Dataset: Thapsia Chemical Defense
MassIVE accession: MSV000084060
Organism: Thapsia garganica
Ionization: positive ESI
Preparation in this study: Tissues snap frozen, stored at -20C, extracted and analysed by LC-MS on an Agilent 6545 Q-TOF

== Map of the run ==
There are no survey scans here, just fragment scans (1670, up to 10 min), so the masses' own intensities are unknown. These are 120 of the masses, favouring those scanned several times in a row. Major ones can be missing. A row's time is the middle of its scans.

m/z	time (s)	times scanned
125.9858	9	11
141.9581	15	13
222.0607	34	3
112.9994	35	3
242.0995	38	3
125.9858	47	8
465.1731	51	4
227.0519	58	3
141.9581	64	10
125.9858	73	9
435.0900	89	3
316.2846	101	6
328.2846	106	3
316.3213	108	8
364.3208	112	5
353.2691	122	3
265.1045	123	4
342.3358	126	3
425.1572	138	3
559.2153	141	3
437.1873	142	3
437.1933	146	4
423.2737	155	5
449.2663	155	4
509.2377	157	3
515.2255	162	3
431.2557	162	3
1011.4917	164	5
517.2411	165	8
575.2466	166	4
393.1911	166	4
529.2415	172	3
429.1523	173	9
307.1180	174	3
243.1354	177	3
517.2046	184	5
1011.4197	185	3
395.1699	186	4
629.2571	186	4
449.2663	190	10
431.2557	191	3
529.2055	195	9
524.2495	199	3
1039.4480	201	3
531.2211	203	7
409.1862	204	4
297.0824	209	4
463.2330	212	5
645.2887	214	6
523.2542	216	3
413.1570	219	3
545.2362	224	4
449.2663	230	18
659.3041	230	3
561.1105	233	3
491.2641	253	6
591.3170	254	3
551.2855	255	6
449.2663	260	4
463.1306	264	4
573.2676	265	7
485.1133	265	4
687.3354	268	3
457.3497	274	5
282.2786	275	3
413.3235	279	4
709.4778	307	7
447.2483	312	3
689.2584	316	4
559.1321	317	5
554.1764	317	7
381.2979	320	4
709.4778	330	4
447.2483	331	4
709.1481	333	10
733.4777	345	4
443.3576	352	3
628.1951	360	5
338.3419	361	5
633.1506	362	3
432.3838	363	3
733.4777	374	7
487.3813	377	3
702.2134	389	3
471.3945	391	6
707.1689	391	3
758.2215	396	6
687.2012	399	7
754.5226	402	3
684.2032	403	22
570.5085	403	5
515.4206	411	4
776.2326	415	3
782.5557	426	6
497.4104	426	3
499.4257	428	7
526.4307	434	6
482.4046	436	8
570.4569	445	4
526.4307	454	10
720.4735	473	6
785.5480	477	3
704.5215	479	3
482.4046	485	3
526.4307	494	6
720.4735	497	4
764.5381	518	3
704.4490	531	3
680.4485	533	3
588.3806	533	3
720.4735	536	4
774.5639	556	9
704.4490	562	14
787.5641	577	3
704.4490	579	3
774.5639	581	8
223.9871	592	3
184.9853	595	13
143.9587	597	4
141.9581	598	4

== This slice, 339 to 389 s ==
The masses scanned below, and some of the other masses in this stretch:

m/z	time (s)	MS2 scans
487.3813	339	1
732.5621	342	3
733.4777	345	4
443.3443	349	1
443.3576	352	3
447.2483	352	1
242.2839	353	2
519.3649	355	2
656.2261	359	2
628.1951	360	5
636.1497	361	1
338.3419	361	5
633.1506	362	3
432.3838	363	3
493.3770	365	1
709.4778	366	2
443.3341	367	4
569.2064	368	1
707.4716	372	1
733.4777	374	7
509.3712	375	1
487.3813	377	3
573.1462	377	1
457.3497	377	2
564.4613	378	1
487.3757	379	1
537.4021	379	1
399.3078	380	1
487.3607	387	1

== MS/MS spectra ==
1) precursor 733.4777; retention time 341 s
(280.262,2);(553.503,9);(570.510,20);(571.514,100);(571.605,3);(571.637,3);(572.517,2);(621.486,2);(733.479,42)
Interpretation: Tentative composition C40H71NaO8P+. A better scan would help confirm this.

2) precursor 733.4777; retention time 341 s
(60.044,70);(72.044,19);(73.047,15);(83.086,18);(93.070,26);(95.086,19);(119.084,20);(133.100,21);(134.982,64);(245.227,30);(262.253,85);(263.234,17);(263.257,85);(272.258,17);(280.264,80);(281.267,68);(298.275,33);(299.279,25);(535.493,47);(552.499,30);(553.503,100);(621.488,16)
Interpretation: Tentative composition C40H71NaO8P+. A better scan would help confirm this.

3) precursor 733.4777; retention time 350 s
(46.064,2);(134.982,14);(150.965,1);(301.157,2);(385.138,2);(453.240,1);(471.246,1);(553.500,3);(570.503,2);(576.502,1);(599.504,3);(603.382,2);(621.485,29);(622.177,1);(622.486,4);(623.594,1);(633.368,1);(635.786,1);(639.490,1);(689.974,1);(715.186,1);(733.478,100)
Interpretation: Fragments: 553.500 C38H65O2+, 134.982 CH5NaO4P+. The ion is C40H71NaO8P+.

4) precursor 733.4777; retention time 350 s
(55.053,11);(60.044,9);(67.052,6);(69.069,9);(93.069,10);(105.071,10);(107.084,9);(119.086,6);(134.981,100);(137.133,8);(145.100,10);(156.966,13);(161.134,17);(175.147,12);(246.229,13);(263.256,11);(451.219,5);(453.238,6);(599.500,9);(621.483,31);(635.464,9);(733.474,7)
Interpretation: Fragment formulas: 175.147 C13H19+, 156.966 C3H3NaO4P+, 134.981 CH5NaO4P+. Tentative composition C40H71NaO8P+.
Possible structures for C40H71O8P [M+Na]+ (probability): CCCCCC=CCC=CCC=CCC=CCCCC(=O)OC(COC(=O)CCCCCCCCCCCCCCC)COP(=O)(O)CO, p=0.36 | none of these, p=0.64

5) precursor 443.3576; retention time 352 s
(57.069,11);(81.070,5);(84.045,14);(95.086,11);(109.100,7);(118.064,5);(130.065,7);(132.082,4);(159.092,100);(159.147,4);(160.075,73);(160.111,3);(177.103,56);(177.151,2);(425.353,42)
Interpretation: Tentative formulas, best first: C23H47N4O4+, score 0.15. By mass alone: 130.065 C9H8N+, 95.086 C7H11+, 84.045 C4H6NO+, 57.069 C4H9+.

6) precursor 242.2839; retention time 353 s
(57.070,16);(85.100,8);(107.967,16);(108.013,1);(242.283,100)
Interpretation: Fragments: 85.100 C6H13+, 57.070 C4H9+. The ion is C16H36N+. Likely class: Organonitrogen compounds.

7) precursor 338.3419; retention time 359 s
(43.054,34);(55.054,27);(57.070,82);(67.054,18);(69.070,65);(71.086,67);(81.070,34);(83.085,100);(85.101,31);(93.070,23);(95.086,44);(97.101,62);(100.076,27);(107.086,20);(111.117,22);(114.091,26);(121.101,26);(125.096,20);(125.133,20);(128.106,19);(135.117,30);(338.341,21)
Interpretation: Fragments: 83.085 C6H11+, 71.086 C5H11+, 69.070 C5H9+, 57.070 C4H9+. [M+H]+ of FA 22:1 amide, C22H43NO.

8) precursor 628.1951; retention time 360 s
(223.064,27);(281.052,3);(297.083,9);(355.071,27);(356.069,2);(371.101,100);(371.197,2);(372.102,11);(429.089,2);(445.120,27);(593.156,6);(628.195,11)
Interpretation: Likely siloxane background ion.

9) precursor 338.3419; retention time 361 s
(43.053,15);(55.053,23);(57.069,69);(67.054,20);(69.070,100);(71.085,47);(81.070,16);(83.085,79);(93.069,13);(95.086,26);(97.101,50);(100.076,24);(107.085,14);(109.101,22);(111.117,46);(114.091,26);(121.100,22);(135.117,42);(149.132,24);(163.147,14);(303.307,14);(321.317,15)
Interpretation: Fragments: 97.101 C7H13+, 83.085 C6H11+, 69.070 C5H9+, 57.069 C4H9+. Lipid FA 22:1 amide (C22H43NO, [M+H]+), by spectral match.

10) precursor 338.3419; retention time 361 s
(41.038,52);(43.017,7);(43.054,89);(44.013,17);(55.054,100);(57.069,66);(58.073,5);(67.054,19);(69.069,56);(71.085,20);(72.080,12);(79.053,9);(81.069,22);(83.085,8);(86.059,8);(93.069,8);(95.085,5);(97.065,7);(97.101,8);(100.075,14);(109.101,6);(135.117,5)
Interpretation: Fragments: 81.069 C6H9+, 69.069 C5H9+, 57.069 C4H9+, 55.054 C4H7+, 43.054 C3H7+, 41.038 C3H5+. Likely formula C22H43NO ([M+H]+, ion C22H44NO+). Likely class: Fatty Acyls.

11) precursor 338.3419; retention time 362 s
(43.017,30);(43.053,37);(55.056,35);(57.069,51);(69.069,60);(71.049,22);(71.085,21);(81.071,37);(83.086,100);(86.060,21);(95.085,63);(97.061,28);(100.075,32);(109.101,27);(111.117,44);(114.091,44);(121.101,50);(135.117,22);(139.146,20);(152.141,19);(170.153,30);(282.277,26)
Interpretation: Fragments: 95.085 C7H11+, 83.086 C6H11+. Probably FA 22:1 amide, C22H43NO, as [M+H]+.

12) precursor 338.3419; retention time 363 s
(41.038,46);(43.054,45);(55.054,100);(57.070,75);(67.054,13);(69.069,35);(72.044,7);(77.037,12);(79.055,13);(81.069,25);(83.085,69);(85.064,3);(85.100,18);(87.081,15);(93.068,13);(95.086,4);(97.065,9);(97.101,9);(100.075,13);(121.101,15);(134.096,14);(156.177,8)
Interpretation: Assigned ions: 57.070 C4H9+, 55.054 C4H7+. Likely formula C22H43NO ([M+H]+, ion C22H44NO+).

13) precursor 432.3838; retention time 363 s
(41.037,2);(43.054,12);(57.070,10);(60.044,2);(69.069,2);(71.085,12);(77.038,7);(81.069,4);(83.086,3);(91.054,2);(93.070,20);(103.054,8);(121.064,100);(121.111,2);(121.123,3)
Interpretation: Assigned ions: 121.064 C8H9O+, 103.054 C8H7+, 93.070 C7H9+, 71.085 C5H11+, 57.070 C4H9+, 43.054 C3H7+. The ion is C28H50NO2+.

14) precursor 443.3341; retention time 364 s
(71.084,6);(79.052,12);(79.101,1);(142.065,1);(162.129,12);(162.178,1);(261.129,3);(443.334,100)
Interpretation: Tentative composition C23H48NaO6+. A better scan would help confirm this.
Possible structures for C23H48O6 [M+Na]+ (probability): CCCCCCCCC(CCCC)OCCOCCOCCOCCOCCO, p=0.11 | 2-[2-[2-[2-(2-tridecoxyethoxy)ethoxy]ethoxy]ethoxy]ethanol, CCCCCCCCCCCCCOCCOCCOCCOCCOCCO, p=0.06 | CCCCCCCC(CCCCC)OCCOCCOCCOCCOCCO, p=0.05 | CC(C)CCCCCCCCCCOCCOCCOCCOCCOCCO, p=0.03 | CCCCCCCCCC(CCC)OCCOCCOCCOCCOCCO, p=0.03 | none of these, p=0.72

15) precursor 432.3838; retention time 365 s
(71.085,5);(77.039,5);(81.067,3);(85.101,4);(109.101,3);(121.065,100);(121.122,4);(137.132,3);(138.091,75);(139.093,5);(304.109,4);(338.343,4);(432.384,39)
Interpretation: Assigned product ions: 138.091 C8H12NO+, 121.065 C8H9O+, 71.085 C5H11+. C28H49NO2, [M+H]+: CCCCCCCCCCCCCCCCCCCC(=O)NCCc1ccc(O)cc1 or an isomer (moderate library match). Branching and double-bond position are not determined by this spectrum.

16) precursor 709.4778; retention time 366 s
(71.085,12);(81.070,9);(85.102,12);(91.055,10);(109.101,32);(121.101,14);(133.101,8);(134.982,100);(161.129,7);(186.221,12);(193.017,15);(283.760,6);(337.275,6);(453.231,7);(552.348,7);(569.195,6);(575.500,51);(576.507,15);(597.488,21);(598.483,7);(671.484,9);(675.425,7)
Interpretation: Fragment formulas: 134.982 CH5NaO4P+, 121.101 C9H13+, 109.101 C8H13+, 85.102 C6H13+. [M+Na]+ of C38H71O8P; probably CCCCCC=CCC=CCCCCCCCC(=O)OC(COC(=O)CCCCCCCCCCCCCCC)COP(=O)(O)OC or a near isomer. Likely class: Glycerophospholipids.
Possible structures for C38H71O8P [M+Na]+ (probability): CCCCCC=CCC=CCCCCCCCC(=O)OC(COC(=O)CCCCCCCCCCCCCCC)COP(=O)(O)OC, p=0.14 | CCCCC=CCC=CCCCCCCCC(=O)OC(COC(=O)CCCCCCCCCCCCCCCC)COP(=O)(O)OC, p=0.09 | CCCCCC=CCC=CCCCCCCCCCC(=O)OC(COC(=O)CCCCCCCCCCCCC)COP(=O)(O)OC, p=0.07 | CCCC=CCC=CCCCCCCCC(=O)OC(COC(=O)CCCCCCCCCCCCCCCCC)COP(=O)(O)OC, p=0.07 | CCCCCCC=CCC=CCCCCCCCC(=O)OC(COC(=O)CCCCCCCCCCCCCC)COP(=O)(O)OC, p=0.07 | none of these, p=0.56

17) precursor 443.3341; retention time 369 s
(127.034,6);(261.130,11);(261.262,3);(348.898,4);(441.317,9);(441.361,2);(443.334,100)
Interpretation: Tentative composition C23H48NaO6+. A better scan would help confirm this.

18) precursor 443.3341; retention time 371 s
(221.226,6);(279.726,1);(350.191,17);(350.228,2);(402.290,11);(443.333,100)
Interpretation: Tentative composition C23H48NaO6+. A better scan would help confirm this.

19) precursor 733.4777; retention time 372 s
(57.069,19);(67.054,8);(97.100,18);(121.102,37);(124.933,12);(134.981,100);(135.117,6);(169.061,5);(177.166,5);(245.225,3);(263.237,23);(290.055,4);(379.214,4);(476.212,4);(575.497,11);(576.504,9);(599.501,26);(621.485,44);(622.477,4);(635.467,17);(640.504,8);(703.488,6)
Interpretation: Fragments: 263.237 C18H31O+, 134.981 CH5NaO4P+, 121.102 C9H13+. A weak lead: PA 37:4, C40H71O8P, [M+Na]+.

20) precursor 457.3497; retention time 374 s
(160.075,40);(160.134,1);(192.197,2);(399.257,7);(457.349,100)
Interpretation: Tentative composition C24H50NaO6+. A better scan would help confirm this.

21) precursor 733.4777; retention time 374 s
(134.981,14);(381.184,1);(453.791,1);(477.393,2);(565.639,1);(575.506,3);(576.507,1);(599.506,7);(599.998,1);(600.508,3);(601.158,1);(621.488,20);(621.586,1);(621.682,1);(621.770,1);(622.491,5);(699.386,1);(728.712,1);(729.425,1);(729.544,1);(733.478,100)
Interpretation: Peaks explained: 599.506 C39H67O4+, 575.506 C37H67O4+, 134.981 CH5NaO4P+. Tentative composition C40H71NaO8P+. Likely class: Glycerophospholipids.

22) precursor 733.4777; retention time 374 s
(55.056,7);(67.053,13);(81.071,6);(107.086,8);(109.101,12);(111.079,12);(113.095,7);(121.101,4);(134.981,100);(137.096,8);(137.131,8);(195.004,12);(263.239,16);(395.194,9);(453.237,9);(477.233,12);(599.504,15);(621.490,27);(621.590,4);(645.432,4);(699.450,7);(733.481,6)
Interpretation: Tentative composition C40H71NaO8P+.
Possible structures for C40H71O8P [M+Na]+ (probability): CCC=CCC=CCC=CCC=CCCC(=O)OC(COC(=O)CCCCCCCCCCCCCCCCCCC)COP(=O)(O)OC, p=0.30 | CCCCCC=CCC=CCC=CCC=CCCCC(=O)OC(COC(=O)CCCCCCCCCCCCCCC)COP(=O)(O)CO, p=0.06 | none of these, p=0.64

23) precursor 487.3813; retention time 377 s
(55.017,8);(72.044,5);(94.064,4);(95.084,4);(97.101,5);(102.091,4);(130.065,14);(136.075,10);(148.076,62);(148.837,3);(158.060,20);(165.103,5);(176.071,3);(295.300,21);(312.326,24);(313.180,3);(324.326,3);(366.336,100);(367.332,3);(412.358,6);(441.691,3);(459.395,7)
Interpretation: By mass alone: 130.065 C9H8N+, 72.044 C3H6NO+, 55.017 C3H3O+.

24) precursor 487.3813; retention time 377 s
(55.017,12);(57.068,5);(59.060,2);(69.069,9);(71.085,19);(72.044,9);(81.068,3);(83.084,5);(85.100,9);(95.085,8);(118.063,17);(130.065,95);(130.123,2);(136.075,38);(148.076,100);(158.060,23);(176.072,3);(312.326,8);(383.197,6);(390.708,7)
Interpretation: By mass alone: 130.065 C9H8N+, 85.100 C6H13+, 72.044 C3H6NO+, 71.085 C5H11+, 55.017 C3H3O+.

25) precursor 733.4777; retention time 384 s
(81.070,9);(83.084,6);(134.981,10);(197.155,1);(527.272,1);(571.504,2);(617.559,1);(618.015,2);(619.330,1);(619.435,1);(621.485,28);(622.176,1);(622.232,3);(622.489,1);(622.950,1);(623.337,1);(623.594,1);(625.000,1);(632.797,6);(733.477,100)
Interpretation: Peaks explained: 621.485 C41H65O4+, 81.070 C6H9+. Tentative composition C42H70O8P+.
Possible structures for C42H69O8P [M+H]+ (probability): CCC=CCC=CCC=CCC=CCCCCCCC(=O)OC(COC(=O)CCCCCCCC=CCC=CCC=CCC)COP(=O)(O)OC, p=0.17 | CCC=CCC=CCC=CCC=CCCCCC(=O)OC(COC(=O)CCCCCCCCCC=CCC=CCC=CCC)COP(=O)(O)OC, p=0.08 | CCC=CCC=CCC=CCC=CCCCCCCCCC(=O)OC(COC(=O)CCCCCC=CCC=CCC=CCC)COP(=O)(O)OC, p=0.08 | CCC=CCC=CCC=CCC=CCC=CCCCCCC(=O)OC(COC(=O)CCCCCCCC=CCC=CCCC)COP(=O)(O)OC, p=0.08 | CCC=CCC=CCC=CCC=CCC=CCCCC(=O)OC(COC(=O)CCCCCCCC=CCC=CCCCCC)COP(=O)(O)OC, p=0.04 | none of these, p=0.55

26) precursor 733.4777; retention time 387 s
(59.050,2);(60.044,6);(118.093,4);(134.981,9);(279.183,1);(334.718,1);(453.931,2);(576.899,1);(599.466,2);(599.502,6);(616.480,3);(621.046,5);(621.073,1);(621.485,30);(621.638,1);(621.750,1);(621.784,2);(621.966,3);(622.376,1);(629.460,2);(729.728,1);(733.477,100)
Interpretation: Peaks explained: 621.485 C41H65O4+, 599.502 C39H67O4+, 59.050 C3H7O+. Tentative composition C42H70O8P+.
Possible structures for C42H69O8P [M+H]+ (probability): CCC=CCC=CCC=CCC=CCCCCCCC(=O)OC(COC(=O)CCCCCCCC=CCC=CCC=CCC)COP(=O)(O)OC, p=0.10 | CCC=CCC=CCC=CCC=CCCCCCCCCC(=O)OC(COC(=O)CCCCCC=CCC=CCC=CCC)COP(=O)(O)OC, p=0.08 | CCC=CCC=CCC=CCC=CCCCCC(=O)OC(COC(=O)CCCCCCCCCC=CCC=CCC=CCC)COP(=O)(O)OC, p=0.08 | CCC=CCC=CCC=CCC=CCC=CCCCCCC(=O)OC(COC(=O)CCCCCCCC=CCC=CCCC)COP(=O)(O)OC, p=0.07 | none of these, p=0.67

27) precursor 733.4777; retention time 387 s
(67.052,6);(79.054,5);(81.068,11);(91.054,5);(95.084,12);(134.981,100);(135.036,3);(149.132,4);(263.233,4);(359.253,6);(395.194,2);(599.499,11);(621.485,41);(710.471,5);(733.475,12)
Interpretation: Assigned ions: 359.253 C21H36NaO3+, 134.981 CH5NaO4P+, 91.054 C7H7+, 79.054 C6H7+. Likely formula C40H71O8P ([M+Na]+, ion C40H71NaO8P+).

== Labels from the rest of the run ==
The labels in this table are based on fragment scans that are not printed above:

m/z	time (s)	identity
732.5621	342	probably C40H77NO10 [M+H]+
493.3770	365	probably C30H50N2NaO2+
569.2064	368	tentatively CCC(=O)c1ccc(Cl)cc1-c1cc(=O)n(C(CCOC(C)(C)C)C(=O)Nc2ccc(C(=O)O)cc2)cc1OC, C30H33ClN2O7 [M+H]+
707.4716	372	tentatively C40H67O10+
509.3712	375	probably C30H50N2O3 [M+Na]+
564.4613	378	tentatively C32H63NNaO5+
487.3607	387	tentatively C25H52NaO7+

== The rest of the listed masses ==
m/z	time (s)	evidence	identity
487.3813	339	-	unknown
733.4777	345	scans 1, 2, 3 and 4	tentatively C40H71NaO8P+
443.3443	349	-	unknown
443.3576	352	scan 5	unknown
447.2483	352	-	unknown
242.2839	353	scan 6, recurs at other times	C16H36N+ (perhaps background, or a peak's tail)
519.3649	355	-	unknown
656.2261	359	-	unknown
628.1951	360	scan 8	probably a siloxane background ion
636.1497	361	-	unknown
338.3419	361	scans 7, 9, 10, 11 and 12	FA 22:1 amide, C22H43NO [M+H]+, usually a lab contaminant
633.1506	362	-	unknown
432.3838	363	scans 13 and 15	tentatively CCCCCCCCCCCCCCCCCCCC(=O)NCCc1ccc(O)cc1 or an isomer, C28H49NO2 [M+H]+
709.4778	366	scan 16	likely CCCCCC=CCC=CCCCCCCCC(=O)OC(COC(=O)CCCCCCCCCCCCCCC)COP(=O)(O)OC or an isomer, C38H71O8P [M+Na]+
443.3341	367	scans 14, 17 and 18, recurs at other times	tentatively C23H48NaO6+ (perhaps background, or a peak's tail)
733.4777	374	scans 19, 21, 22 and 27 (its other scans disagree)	tentatively PA 37:4, C40H71O8P [M+Na]+
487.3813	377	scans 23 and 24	unknown
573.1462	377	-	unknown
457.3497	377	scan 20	tentatively C24H50NaO6+
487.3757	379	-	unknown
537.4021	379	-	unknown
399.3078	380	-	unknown